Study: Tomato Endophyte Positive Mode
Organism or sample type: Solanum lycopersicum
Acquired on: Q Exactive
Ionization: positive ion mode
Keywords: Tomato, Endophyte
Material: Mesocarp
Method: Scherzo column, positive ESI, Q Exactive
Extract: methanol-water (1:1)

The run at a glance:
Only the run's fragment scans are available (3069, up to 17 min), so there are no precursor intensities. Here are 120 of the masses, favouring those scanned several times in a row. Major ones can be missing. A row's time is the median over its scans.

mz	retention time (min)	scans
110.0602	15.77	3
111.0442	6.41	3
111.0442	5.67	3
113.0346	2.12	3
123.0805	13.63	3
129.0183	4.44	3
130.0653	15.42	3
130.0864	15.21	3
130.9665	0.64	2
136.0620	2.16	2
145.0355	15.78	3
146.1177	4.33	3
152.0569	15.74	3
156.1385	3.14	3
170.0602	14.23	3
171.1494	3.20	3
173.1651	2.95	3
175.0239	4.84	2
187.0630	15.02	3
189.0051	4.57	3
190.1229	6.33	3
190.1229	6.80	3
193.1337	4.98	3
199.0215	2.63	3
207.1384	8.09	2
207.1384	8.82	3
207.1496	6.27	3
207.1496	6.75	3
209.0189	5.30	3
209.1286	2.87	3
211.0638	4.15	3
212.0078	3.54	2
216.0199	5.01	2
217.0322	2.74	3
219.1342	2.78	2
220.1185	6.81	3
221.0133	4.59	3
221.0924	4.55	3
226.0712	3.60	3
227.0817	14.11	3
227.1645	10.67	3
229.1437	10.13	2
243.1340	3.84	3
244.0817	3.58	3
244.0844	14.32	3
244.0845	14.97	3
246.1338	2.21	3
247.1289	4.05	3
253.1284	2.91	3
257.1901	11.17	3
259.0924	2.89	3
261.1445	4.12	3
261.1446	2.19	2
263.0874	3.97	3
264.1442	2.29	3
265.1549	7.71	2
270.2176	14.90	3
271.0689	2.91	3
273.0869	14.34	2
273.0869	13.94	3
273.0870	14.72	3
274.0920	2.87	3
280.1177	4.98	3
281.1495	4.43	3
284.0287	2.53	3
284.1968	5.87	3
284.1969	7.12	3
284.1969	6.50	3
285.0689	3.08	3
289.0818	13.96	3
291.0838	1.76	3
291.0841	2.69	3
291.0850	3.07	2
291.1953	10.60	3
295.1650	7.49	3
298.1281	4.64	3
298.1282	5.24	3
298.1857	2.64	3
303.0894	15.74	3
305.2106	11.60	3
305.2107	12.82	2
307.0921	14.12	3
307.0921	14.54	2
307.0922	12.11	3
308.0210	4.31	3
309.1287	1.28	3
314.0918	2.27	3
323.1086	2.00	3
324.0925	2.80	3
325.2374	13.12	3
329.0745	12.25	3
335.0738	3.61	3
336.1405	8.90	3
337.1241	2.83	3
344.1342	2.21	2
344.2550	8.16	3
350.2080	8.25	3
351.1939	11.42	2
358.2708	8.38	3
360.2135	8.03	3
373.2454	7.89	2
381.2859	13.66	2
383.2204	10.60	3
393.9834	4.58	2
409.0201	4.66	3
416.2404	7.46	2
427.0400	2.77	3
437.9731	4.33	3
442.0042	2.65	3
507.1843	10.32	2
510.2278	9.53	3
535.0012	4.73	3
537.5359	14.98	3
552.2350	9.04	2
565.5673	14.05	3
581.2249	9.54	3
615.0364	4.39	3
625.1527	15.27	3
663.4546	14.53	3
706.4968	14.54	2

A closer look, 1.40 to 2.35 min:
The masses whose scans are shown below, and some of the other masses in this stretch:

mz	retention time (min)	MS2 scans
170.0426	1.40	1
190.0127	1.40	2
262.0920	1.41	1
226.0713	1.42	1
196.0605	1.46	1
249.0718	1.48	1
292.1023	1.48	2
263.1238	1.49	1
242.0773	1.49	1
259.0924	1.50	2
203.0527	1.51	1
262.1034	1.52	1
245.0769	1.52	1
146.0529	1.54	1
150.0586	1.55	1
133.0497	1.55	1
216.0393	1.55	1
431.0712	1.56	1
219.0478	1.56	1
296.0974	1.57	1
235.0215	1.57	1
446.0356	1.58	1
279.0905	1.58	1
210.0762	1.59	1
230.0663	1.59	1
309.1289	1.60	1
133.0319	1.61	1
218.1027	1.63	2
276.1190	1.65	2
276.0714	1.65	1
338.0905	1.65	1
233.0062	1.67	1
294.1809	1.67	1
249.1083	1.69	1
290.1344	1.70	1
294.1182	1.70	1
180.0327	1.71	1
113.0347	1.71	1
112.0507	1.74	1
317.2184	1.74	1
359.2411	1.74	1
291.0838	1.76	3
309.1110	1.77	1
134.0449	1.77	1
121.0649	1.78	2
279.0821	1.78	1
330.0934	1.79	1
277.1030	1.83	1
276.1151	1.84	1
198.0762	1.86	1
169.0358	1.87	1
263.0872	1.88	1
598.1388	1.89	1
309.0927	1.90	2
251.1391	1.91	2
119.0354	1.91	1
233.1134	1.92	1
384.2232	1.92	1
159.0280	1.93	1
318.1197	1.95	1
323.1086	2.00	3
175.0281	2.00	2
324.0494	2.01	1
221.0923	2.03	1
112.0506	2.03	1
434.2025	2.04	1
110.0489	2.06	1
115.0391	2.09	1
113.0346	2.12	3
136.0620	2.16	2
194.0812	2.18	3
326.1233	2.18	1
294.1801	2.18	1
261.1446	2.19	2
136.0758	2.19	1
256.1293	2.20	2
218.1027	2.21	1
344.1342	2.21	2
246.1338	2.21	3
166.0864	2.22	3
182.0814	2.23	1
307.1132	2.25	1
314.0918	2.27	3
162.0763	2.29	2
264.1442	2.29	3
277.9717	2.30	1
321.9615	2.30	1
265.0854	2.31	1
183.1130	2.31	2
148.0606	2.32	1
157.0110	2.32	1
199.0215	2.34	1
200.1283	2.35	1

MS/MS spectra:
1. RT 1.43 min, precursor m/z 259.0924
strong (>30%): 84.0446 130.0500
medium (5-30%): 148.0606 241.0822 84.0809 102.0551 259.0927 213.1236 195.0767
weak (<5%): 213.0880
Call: [M+H-H2O]+ of C10H16N2O7; a weak lead is Glu-glu, NC(CCC(=O)O)C(=O)NC(CCC(=O)O)C(=O)O or something close to it. Class: Carboxylic acids and derivatives.
Candidates, with the chance of each: Glu-glu, NC(CCC(=O)O)C(=O)NC(CCC(=O)O)C(=O)O as [M+H-H2O]+: 0.33; PyroGlu-Glu, O=C(O)CCC(NC(=O)C1CCC(=O)N1)C(=O)O as [M+H]+: 0.17; .gamma.-Glutamyl-L-glutamic Acid, NC(CCC(=O)NC(CCC(=O)O)C(=O)O)C(=O)O as [M+H-H2O]+: 0.08; not listed: 0.42
Peak assignments: 84.0446 C4H6NO+ loss of C6H9NO5; 84.0809 C5H10N+ loss of C5H5NO6; 102.0551 C4H8NO2+ loss of C6H7NO4; 130.0500 C5H8NO3+ loss of C5H7NO3; 148.0606 C5H10NO4+ loss of C5H5NO2; 195.0767 C9H11N2O3+ loss of CH2O2 + H2O; 241.0822 C10H13N2O5+ loss of H2O; 259.0927 C10H15N2O6+ precursor

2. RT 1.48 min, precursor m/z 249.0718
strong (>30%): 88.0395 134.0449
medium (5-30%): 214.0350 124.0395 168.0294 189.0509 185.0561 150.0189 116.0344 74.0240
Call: [M+H]+ of C8H12N2O7; a weak lead is Aspartyl-Aspartate, NC(CC(=O)O)C(=O)NC(CC(=O)O)C(=O)O or something close to it.
Peak assignments: 74.0240 C2H4NO2+ loss of C6H9NO5; 88.0395 C3H6NO2+ loss of C5H7NO5; 116.0344 C4H6NO3+ loss of C4H7NO4; 124.0395 C6H6NO2+ loss of C2H7NO5; 134.0449 C4H8NO4+ loss of C4H5NO3; 150.0189 C7H4NO3+; 168.0294 C7H6NO4+; 185.0561 C7H9N2O4+ loss of CH2O2 + H2O; 189.0509 C6H9N2O5+ loss of C2H4O2; 214.0350 C8H8NO6+ loss of H2O + NH3

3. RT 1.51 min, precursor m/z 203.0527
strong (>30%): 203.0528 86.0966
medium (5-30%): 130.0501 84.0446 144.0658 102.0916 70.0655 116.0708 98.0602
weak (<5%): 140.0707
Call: By mass alone: 130.0501 C5H8NO3+, 98.0602 C5H8NO+, 84.0446 C4H6NO+. Possible markers: 84.0446 (glutamate or glutamine fragment). No confident formula. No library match.

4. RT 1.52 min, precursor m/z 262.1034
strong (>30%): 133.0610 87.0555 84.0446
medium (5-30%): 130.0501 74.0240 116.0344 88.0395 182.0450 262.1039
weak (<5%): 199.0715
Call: [M+H]+ of C9H15N3O6, probably gamma-Glutamylasparagine, NC(=O)CC(NC(=O)CCC(N)C(=O)O)C(=O)O. Class: Carboxylic acids and derivatives.
Candidates for C9H15N3O6 [M+H]+, with the chance of each: gamma-Glutamylasparagine, NC(=O)CC(NC(=O)CCC(N)C(=O)O)C(=O)O: 0.72; glu-asn, NC(=O)CC(NC(=O)C(N)CCC(=O)O)C(=O)O: 0.03; not listed: 0.25
Peak assignments: 74.0240 C2H4NO2+ loss of C7H12N2O4; 84.0446 C4H6NO+ loss of C5H10N2O5; 87.0555 C3H7N2O+ loss of C6H9NO5; 88.0395 C3H6NO2+ loss of C6H10N2O4; 116.0344 C4H6NO3+ (*C(CC(N)=O)C(=O)O); 130.0501 C5H8NO3+ (*C(=O)CCC(N)C(=O)O); 133.0610 C4H9N2O3+ (*NC(CC(N)=O)C(=O)O); 182.0450 C8H8NO4+; 199.0715 C8H11N2O4+ loss of CH5NO2; 262.1039 C9H16N3O6+ precursor

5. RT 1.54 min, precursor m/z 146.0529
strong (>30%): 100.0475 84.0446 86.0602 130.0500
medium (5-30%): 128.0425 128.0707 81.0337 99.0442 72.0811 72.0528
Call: The ion is C6H9O4+. What was isolated is the M+1 isotope of that ion.

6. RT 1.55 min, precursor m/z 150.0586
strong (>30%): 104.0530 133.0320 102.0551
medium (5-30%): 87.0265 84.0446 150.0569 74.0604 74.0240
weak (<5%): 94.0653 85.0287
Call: Methionine, C5H11NO2S, [M+H]+, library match (level 2). SMILES CSCCC(N)C(=O)O.
Peak assignments: 74.0240 C2H4NO2+ loss of C3H8S; 74.0604 C3H8NO+ loss of C2H4OS; 84.0446 C4H6NO+; 85.0287 C4H5O2+; 87.0265 C4H7S+ loss of CH5NO2; 102.0551 C4H8NO2+ loss of CH4S; 104.0530 C4H10NS+ loss of CH2O2; 133.0320 C5H9O2S+ loss of NH3; 150.0569 C5H12NO2S+ precursor

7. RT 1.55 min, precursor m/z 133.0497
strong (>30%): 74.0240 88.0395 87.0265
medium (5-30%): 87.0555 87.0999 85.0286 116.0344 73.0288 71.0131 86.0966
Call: The ion is C5H9O4+. A better scan would help confirm this. Some main peaks are unassigned, so the spectrum may be mixed.

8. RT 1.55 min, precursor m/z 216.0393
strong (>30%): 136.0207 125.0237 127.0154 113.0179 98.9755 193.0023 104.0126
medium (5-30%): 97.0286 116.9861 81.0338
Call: By mass alone: 125.0237 C6H5O3+, 97.0286 C5H5O2+, 81.0338 C5H5O+. No confident formula. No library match.

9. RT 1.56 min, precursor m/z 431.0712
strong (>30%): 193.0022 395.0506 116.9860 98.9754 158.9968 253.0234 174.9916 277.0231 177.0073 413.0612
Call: Precursor loses H2O to 413.0612, 2 H2O to 395.0506. No confident formula. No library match.

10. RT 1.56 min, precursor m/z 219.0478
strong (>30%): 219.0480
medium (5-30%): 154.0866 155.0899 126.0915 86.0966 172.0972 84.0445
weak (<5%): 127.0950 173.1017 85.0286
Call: By mass alone: 84.0445 C4H6NO+. Possible markers: 84.0445 (glutamate or glutamine fragment). No confident formula. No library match.

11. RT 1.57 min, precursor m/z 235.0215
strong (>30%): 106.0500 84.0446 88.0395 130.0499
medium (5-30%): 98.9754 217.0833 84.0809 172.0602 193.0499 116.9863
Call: By mass alone: 130.0499 C5H8NO3+, 106.0500 C3H8NO3+, 88.0395 C3H6NO2+, 84.0446 C4H6NO+. Possible markers: 84.0446 (glutamate or glutamine fragment). No confident formula. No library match.

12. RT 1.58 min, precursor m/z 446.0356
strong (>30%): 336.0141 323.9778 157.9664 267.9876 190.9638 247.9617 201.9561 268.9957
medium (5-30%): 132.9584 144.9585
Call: Likely inorganic or metal-containing ion.

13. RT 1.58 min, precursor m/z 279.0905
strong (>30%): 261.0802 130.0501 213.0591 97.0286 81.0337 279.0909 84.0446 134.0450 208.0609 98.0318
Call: The ion is C10H16NO8+. What was isolated is the M+1 isotope of that ion.

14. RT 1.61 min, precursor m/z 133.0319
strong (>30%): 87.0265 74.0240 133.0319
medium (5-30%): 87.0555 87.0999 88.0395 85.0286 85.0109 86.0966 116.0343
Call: Comes out with scan 6, and the two masses fit one molecule, C5H11NO2S, as [M+H]+ there and [M+H-NH3]+ here. So this ion is probably C5H9O2S+.

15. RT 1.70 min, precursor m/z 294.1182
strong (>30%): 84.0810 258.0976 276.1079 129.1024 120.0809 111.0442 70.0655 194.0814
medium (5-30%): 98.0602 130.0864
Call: Tentative composition C11H20NO8+.
Peak assignments: 70.0655 C4H8N+; 84.0810 C5H10N+; 98.0602 C5H8NO+ loss of C6H12O7; 111.0442 C6H7O2+ loss of C5H13NO6; 120.0809 C8H10N+; 130.0864 C6H12NO2+ loss of C5H8O6; 194.0814 C10H12NO3+; 258.0976 C11H16NO6+ loss of 2 H2O; 276.1079 C11H18NO7+ loss of H2O

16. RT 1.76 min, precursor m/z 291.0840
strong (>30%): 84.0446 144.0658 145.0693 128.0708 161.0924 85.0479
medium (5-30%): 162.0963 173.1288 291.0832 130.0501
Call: Tentative composition C10H15N2O8+. Another ion of the same compound would help confirm this.
Peak assignments: 84.0446 C4H6NO+; 128.0708 C6H10NO2+ loss of C4H5NO6; 130.0501 C5H8NO3+ loss of C5H7NO5; 144.0658 C6H10NO3+ loss of C4H5NO5; 161.0924 C6H13N2O3+ loss of C4H2O5; 291.0832 C10H15N2O8+ precursor

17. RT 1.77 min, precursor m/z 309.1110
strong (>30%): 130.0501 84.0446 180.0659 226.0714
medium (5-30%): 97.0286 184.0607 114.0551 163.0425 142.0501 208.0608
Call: Tentative composition C11H21N2O6S+.
Candidates for C11H20N2O6S [M+H]+, with the chance of each: CSCC(O)C(O)C(=O)CNC(CCC(N)=O)C(=O)O (in silico): 0.12; not listed: 0.88
Peak assignments: 84.0446 C4H6NO+; 97.0286 C5H5O2+; 114.0551 C5H8NO2+ loss of C6H13NO4S; 130.0501 C5H8NO3+ loss of C6H13NO3S; 142.0501 C6H8NO3+ loss of C5H13NO3S; 163.0425 C6H11O3S+ loss of C5H10N2O3; 180.0659 C9H10NO3+; 184.0607 C8H10NO4+; 208.0608 C10H10NO4+; 226.0714 C10H12NO5+

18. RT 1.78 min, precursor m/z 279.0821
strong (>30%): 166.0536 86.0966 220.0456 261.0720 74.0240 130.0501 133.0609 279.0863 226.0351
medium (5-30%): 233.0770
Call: C9H15N2O8+; most likely C9H14N2O8 as [M+H]+. No structure assigned.
Candidates for C9H14N2O8 [M+H]+, with the chance of each: NC(=O)CC(NC(C(=O)O)C(O)CC(=O)O)C(=O)O (in silico): 0.13; not listed: 0.87
Peak assignments: 74.0240 C2H4NO2+; 86.0966 C5H12N+ loss of C4H3NO8; 130.0501 C5H8NO3+ loss of C4H7NO5; 133.0609 C4H9N2O3+ loss of C5H6O5; 220.0456 C7H10NO7+ loss of C2H5NO; 226.0351 C9H8NO6+ loss of 2 H2O + NH3; 233.0770 C8H13N2O6+ loss of CH2O2; 261.0720 C9H13N2O7+ loss of H2O

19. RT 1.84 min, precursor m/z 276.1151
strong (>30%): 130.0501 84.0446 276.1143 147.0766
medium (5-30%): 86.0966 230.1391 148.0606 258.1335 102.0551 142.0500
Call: By mass alone: 147.0766 C5H11N2O3+, 102.0551 C4H8NO2+, 86.0966 C5H12N+, 84.0446 C4H6NO+. Possible markers: 86.0966 (leucine or isoleucine immonium), 84.0446 (glutamate or glutamine fragment). No confident formula. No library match.

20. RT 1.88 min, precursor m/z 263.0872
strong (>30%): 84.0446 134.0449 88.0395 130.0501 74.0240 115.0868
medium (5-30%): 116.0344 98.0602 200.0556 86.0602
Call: [M+H]+ of C9H14N2O7; best candidate, uncertain: Glutamylaspartate, NC(CCC(=O)NC(CC(=O)O)C(=O)O)C(=O)O.
Candidates for C9H14N2O7 [M+H]+, with the chance of each: Glutamylaspartate, NC(CCC(=O)NC(CC(=O)O)C(=O)O)C(=O)O: 0.66; not listed: 0.34
Peak assignments: 74.0240 C2H4NO2+ loss of C7H11NO5; 84.0446 C4H6NO+ loss of C5H9NO6; 86.0602 C4H8NO+ loss of C5H7NO6; 88.0395 C3H6NO2+ loss of C6H9NO5; 98.0602 C5H8NO+ loss of C4H7NO6; 115.0868 C5H11N2O+ loss of C4H4O6; 116.0344 C4H6NO3+ loss of C5H9NO4; 130.0501 C5H8NO3+ loss of C4H7NO4; 134.0449 C4H8NO4+ loss of C5H7NO3; 200.0556 C8H10NO5+ loss of CH5NO2

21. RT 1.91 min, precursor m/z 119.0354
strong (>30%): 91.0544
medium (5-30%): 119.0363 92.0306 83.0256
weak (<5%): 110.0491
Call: The ion is C5H3N4+. Another ion of the same compound would help confirm this. Some main peaks are unassigned, so the spectrum may be mixed.

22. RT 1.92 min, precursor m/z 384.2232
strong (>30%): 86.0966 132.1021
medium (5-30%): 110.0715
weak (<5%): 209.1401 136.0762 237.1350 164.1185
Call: By mass alone: 132.1021 C6H14NO2+, 86.0966 C5H12N+. Possible markers: 86.0966 (leucine or isoleucine immonium). Candidate ion formulas, none certain: C16H34NO9+ 0.51. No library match.

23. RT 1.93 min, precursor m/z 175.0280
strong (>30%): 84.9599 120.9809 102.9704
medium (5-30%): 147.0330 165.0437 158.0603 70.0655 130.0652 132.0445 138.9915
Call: Reads as calcium adduct ion (CaC5H11O4+).

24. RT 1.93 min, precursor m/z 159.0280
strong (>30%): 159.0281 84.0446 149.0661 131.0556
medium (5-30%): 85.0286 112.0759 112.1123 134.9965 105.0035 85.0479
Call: Likely inorganic or metal-containing ion. A better scan would help confirm this.

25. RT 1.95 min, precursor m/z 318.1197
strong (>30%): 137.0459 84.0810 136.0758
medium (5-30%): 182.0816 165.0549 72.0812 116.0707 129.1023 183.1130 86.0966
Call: By mass alone: 137.0459 C5H5N4O+, 136.0758 C8H10NO+, 129.1023 C6H13N2O+, 116.0707 C5H10NO2+, 86.0966 C5H12N+, 84.0810 C5H10N+, 72.0812 C4H10N+. Possible markers: 136.0758 (tyrosine immonium), 84.0810 (lysine or pipecolate immonium). Candidate ion formulas, none certain: C14H16N5O4+ 0.33; C14H24NO3S2+ 0.18. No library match.

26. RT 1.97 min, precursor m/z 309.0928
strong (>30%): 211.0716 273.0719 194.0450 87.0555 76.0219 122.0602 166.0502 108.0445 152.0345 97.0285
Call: C10H17N2O9+; most likely C10H16N2O9 as [M+H]+. No structure assigned.
Candidates for C10H16N2O9 [M+H]+, with the chance of each: NC(=O)CC(NC(=O)C1OC(O)C(O)C(O)C1O)C(=O)O (in silico): 0.15; not listed: 0.85
Peak assignments: 87.0555 C3H7N2O+; 97.0285 C5H5O2+; 108.0445 C6H6NO+; 122.0602 C7H8NO+ loss of C3H9NO8; 152.0345 C7H6NO3+; 166.0502 C8H8NO3+; 194.0450 C9H8NO4+; 211.0716 C9H11N2O4+; 273.0719 C10H13N2O7+ loss of 2 H2O

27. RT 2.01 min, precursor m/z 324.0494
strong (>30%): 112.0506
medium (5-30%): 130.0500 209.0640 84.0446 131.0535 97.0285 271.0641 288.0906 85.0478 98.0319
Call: C9H14N3O8S+; most likely C9H13N3O8S as [M+H]+. No structure assigned.
Candidates for C9H13N3O8S [M+H]+, with the chance of each: Nc1ccn(C2OC(COS(=O)(=O)O)C(O)C2O)c(=O)n1: 0.39; not listed: 0.61
Peak assignments: 84.0446 C4H6NO+; 97.0285 C5H5O2+; 112.0506 C4H6N3O+; 130.0500 C5H8NO3+ loss of C4H6N2O5S; 131.0535 C6H11OS+ loss of C3H3N3O7

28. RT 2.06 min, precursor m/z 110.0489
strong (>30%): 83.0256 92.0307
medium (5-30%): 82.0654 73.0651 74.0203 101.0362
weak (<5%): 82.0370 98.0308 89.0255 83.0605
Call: No confident formula. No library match.

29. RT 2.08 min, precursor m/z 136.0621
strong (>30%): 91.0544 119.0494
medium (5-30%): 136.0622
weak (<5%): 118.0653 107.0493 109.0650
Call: The ion is C5H6N5+. Some main peaks are unassigned, so the spectrum may be mixed.

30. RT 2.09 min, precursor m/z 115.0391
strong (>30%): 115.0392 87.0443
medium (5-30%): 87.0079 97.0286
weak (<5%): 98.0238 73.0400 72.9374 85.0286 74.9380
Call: C5H7O3+; most likely C5H6O3 as [M+H]+. No structure assigned.
Candidates for C5H6O3 [M+H]+, with the chance of each: 2,3-dihydro-1,4-dioxepin-5-one, O=C1C=COCCO1: 0.10; 2H-pyran-4,5-diol, OC1=CCOC=C1O: 0.03; not listed: 0.87
Peak assignments: 87.0079 C3H3O3+ loss of C2H4; 87.0443 C4H7O2+ loss of CO; 97.0286 C5H5O2+ loss of H2O; 115.0392 C5H7O3+ precursor

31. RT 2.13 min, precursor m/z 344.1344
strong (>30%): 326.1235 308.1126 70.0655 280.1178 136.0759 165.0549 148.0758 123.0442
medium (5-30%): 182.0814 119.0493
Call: [M+H]+ of C15H21NO8; probably N-Fructosyl tyrosine, O=C(O)C(Cc1ccc(O)cc1)NCC1(O)OC(CO)C(O)C1O or a near isomer. Class: Carboxylic acids and derivatives.
Candidates for C15H21NO8 [M+H]+, with the chance of each: N-Fructosyl tyrosine, O=C(O)C(Cc1ccc(O)cc1)NCC1(O)OC(CO)C(O)C1O: 0.17; N-(1-deoxy-fructopyranos-1-yl)-tyrosine betaine, O=C(O)C(Cc1ccc(O)cc1)NCC1(O)OCC(O)C(O)C1O: 0.15; O=C(O)C(Cc1ccc(O)cc1)NCC(=O)C(O)C(O)C(O)CO: 0.03; not listed: 0.65
Peak assignments: 70.0655 C4H8N+; 119.0493 C8H7O+; 123.0442 C7H7O2+; 136.0759 C8H10NO+; 148.0758 C9H10NO+ loss of C6H12O7; 165.0549 C9H9O3+ loss of C6H13NO5; 182.0814 C9H12NO3+ loss of C6H10O5; 280.1178 C14H18NO5+ loss of CH2O2 + H2O; 308.1126 C15H18NO6+ loss of 2 H2O; 326.1235 C15H20NO7+ loss of H2O

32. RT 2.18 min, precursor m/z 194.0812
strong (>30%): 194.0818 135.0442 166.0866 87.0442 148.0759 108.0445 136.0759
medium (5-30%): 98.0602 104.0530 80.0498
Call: The ion is C10H12NO3+.
Peak assignments: 80.0498 C5H6N+ loss of C5H6O3; 87.0442 C4H7O2+ loss of C6H5NO; 98.0602 C5H8NO+ loss of C5H4O2; 108.0445 C6H6NO+ loss of C4H6O2; 135.0442 C8H7O2+ loss of C2H5NO; 136.0759 C8H10NO+ loss of C2H2O2; 148.0759 C9H10NO+ loss of CH2O2; 166.0866 C9H12NO2+ loss of CO; 194.0818 C10H12NO3+ precursor

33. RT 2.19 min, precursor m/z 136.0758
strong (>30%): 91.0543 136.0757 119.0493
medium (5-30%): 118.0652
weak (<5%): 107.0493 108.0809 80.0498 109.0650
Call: The ion is C8H10NO+. Possibly formed in the source.
Peak assignments: 91.0543 C7H7+ loss of CH3NO; 118.0652 C8H8N+ loss of H2O; 119.0493 C8H7O+ loss of NH3; 136.0757 C8H10NO+ precursor

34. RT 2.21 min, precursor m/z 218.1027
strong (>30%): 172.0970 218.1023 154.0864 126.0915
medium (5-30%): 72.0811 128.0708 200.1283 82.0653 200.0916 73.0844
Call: C9H16NO5+; most likely C9H15NO5 as [M+H]+. No structure assigned.
Candidates for C9H15NO5 [M+H]+, with the chance of each: 6-amino-3,3-dimethyl-2-oxoheptanedioic acid, CC(C)(CCC(N)C(=O)O)C(=O)C(=O)O: 0.12; NC(CCCCCC(=O)C(=O)O)C(=O)O (in silico): 0.08; 2-amino-8-hydroxy-6,7-dioxononanoic acid, CC(O)C(=O)C(=O)CCCC(N)C(=O)O: 0.05; not listed: 0.75
Peak assignments: 72.0811 C4H10N+ loss of C5H6O5; 82.0653 C5H8N+ loss of C4H8O5; 126.0915 C7H12NO+ loss of C2H4O4; 128.0708 C6H10NO2+ loss of C3H6O3; 154.0864 C8H12NO2+ loss of CH2O2 + H2O; 172.0970 C8H14NO3+ loss of CH2O2; 200.0916 C9H14NO4+ loss of H2O; 218.1023 C9H16NO5+ precursor

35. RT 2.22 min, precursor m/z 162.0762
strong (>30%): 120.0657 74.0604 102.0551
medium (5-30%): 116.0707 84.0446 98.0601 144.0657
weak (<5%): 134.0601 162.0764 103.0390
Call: C6H12NO4+; most likely C6H11NO4 as [M+H]+. No structure assigned. Class: Carboxylic acids and derivatives.
Candidates for C6H11NO4 [M+H]+, with the chance of each: N-acetyl-threonine, CC(=O)NC(C(=O)O)C(C)O: 0.35; not listed: 0.65
Peak assignments: 74.0604 C3H8NO+ loss of C3H4O3; 84.0446 C4H6NO+ loss of C2H6O3; 98.0601 C5H8NO+ loss of CH2O2 + H2O; 102.0551 C4H8NO2+ loss of C2H4O2; 116.0707 C5H10NO2+ loss of CH2O2; 120.0657 C4H10NO3+ loss of C2H2O; 144.0657 C6H10NO3+ loss of H2O; 162.0764 C6H12NO4+ precursor

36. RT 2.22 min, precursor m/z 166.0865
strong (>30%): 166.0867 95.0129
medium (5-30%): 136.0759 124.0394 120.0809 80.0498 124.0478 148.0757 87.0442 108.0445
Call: The ion is C9H12NO2+.
Peak assignments: 80.0498 C5H6N+ loss of C4H6O2; 87.0442 C4H7O2+ loss of C5H5N; 95.0129 C5H3O2+ loss of C4H9N; 108.0445 C6H6NO+ loss of C3H6O; 120.0809 C8H10N+ loss of CH2O2; 124.0394 C6H6NO2+ loss of C3H6; 136.0759 C8H10NO+ loss of CH2O; 148.0757 C9H10NO+ loss of H2O; 166.0867 C9H12NO2+ precursor

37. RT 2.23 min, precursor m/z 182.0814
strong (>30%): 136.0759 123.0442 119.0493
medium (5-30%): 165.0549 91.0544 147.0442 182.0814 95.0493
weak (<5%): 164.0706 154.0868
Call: The ion is C9H12NO3+.
Peak assignments: 91.0544 C7H7+ loss of C2H5NO3; 95.0493 C6H7O+ loss of C3H5NO2; 119.0493 C8H7O+ loss of CH5NO2; 123.0442 C7H7O2+ loss of C2H5NO; 136.0759 C8H10NO+ loss of CH2O2; 147.0442 C9H7O2+ loss of H2O + NH3; 165.0549 C9H9O3+ loss of NH3; 182.0814 C9H12NO3+ precursor

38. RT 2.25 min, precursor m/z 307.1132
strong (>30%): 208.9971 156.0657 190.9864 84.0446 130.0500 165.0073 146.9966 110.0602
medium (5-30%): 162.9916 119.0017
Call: By mass alone: 156.0657 C7H10NO3+, 130.0500 C5H8NO3+, 110.0602 C6H8NO+, 84.0446 C4H6NO+. Possible markers: 84.0446 (glutamate or glutamine fragment). No confident formula. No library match.

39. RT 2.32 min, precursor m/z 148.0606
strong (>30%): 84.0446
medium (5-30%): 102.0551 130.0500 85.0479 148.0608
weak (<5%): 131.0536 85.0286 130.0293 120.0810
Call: Level 2: glutamic acid | C5H9NO4 | [M+H]+ | NC(CCC(=O)O)C(=O)O Isomers are not excluded.
Peak assignments: 84.0446 C4H6NO+ loss of CH2O2 + H2O; 85.0286 C4H5O2+ loss of CH5NO2; 102.0551 C4H8NO2+ loss of CH2O2; 130.0500 C5H8NO3+ loss of H2O; 148.0608 C5H10NO4+ precursor

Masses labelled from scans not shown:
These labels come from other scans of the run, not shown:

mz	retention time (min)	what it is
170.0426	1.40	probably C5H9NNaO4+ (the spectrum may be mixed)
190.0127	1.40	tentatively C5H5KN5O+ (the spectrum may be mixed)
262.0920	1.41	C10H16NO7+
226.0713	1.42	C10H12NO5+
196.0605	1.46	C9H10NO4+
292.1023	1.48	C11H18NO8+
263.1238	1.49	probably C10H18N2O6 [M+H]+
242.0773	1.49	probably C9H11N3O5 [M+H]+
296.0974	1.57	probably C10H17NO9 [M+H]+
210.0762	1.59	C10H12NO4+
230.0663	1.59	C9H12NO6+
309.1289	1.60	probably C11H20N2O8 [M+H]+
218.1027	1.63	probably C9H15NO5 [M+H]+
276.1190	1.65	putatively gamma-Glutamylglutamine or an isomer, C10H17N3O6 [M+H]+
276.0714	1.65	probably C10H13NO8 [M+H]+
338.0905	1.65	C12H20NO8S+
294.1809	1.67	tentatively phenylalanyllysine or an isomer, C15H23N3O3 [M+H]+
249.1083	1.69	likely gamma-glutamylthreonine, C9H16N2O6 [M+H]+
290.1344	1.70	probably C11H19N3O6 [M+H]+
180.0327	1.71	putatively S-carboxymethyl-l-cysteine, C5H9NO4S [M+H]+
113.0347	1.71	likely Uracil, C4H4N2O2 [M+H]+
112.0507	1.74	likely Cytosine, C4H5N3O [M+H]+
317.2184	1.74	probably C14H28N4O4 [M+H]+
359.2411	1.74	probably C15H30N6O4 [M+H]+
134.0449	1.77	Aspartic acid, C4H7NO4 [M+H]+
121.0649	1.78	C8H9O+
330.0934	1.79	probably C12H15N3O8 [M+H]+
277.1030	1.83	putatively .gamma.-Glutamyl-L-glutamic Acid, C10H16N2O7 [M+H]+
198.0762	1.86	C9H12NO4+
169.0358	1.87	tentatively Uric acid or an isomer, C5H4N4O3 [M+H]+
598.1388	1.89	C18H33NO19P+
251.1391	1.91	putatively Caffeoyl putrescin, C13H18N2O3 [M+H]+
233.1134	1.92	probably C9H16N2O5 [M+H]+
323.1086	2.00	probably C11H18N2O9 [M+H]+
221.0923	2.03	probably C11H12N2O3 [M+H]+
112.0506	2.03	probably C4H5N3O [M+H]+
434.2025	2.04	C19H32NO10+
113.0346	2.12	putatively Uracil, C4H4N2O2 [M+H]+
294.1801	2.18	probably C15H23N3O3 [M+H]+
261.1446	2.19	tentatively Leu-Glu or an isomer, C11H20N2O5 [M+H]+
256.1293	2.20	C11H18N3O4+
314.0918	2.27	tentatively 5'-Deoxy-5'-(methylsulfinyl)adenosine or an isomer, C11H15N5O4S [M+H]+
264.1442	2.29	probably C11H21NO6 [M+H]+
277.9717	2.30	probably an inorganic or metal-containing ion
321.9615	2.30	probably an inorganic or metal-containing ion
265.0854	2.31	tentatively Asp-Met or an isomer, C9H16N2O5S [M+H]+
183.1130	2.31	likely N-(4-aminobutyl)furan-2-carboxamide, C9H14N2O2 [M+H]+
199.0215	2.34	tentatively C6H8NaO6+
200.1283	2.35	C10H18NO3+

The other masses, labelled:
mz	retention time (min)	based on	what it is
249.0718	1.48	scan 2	tentatively Aspartyl-Aspartate or an isomer, C8H12N2O7 [M+H]+
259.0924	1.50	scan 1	tentatively Glu-glu or an isomer, C10H16N2O7 [M+H-H2O]+
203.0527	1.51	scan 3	unknown
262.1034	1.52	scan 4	likely gamma-Glutamylasparagine, C9H15N3O6 [M+H]+
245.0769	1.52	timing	probably [M+H-NH3]+ of the molecule that gives 262.1034 (likely gamma-Glutamylasparagine)
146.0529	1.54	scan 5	perhaps an isotope peak of C6H9O4+
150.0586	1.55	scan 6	putatively Methionine, C5H11NO2S [M+H]+
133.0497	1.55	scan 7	probably C5H9O4+ (the spectrum may be mixed)
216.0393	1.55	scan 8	unknown
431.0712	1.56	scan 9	unknown
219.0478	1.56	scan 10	unknown
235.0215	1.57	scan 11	unknown
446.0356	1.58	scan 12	probably an inorganic or metal-containing ion
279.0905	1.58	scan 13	perhaps an isotope peak of C10H16NO8+
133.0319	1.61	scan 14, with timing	probably [M+H-NH3]+ of the molecule that gives 150.0586 (putatively Methionine)
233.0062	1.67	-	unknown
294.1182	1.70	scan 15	tentatively C11H20NO8+
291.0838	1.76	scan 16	tentatively C10H15N2O8+
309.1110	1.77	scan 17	tentatively C11H21N2O6S+
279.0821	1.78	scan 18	probably C9H14N2O8 [M+H]+
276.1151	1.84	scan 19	unknown
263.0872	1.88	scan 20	tentatively Glutamylaspartate, C9H14N2O7 [M+H]+
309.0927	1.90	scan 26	probably C10H16N2O9 [M+H]+
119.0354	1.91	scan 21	probably C5H3N4+ (the spectrum may be mixed)
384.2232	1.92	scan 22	unknown
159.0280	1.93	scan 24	probably an inorganic or metal-containing ion
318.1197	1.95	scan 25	unknown
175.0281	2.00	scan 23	probably a calcium adduct ion
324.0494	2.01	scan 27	probably C9H13N3O8S [M+H]+
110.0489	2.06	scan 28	unknown
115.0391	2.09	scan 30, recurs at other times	probably C5H6O3 [M+H]+ (perhaps background, or a peak's tail)
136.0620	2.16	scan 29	probably C5H6N5+ (the spectrum may be mixed)
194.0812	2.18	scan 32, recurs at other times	C10H12NO3+ (perhaps background, or a peak's tail)
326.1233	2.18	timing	probably [M+H-H2O]+ of the molecule that gives 344.1342 (likely N-Fructosyl tyrosine or an isomer)
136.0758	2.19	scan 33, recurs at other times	C8H10NO+ (perhaps background, or a peak's tail)
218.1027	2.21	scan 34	probably C9H15NO5 [M+H]+
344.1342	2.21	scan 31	likely N-Fructosyl tyrosine or an isomer, C15H21NO8 [M+H]+
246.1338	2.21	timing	probably [M+H-H2O]+ of the molecule that gives 264.1442 (C11H21NO6)
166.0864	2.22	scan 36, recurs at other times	C9H12NO2+ (perhaps background, or a peak's tail)
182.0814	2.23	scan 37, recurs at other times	C9H12NO3+ (perhaps background, or a peak's tail)
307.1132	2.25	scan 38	unknown
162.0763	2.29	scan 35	probably C6H11NO4 [M+H]+
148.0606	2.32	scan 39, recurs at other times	putatively glutamic acid, C5H9NO4 [M+H]+ (perhaps background, or a peak's tail)
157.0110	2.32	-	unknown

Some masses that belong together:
- At 1.52 min, 2 masses probably come from one molecule, likely gamma-Glutamylasparagine (C9H15N3O6): 262.1034 [M+H]+ and 245.0769 [M+H-NH3]+.
- At 1.55 min, 2 masses probably come from one molecule, putatively Methionine (C5H11NO2S): 150.0586 [M+H]+ and 133.0319 [M+H-NH3]+.
- At 2.21 min, 2 masses probably come from one molecule, likely N-Fructosyl tyrosine or an isomer (C15H21NO8): 344.1342 [M+H]+ and 326.1233 [M+H-H2O]+.
- At 2.29 min, 2 masses probably come from one molecule, C11H21NO6: 264.1442 [M+H]+ and 246.1338 [M+H-H2O]+.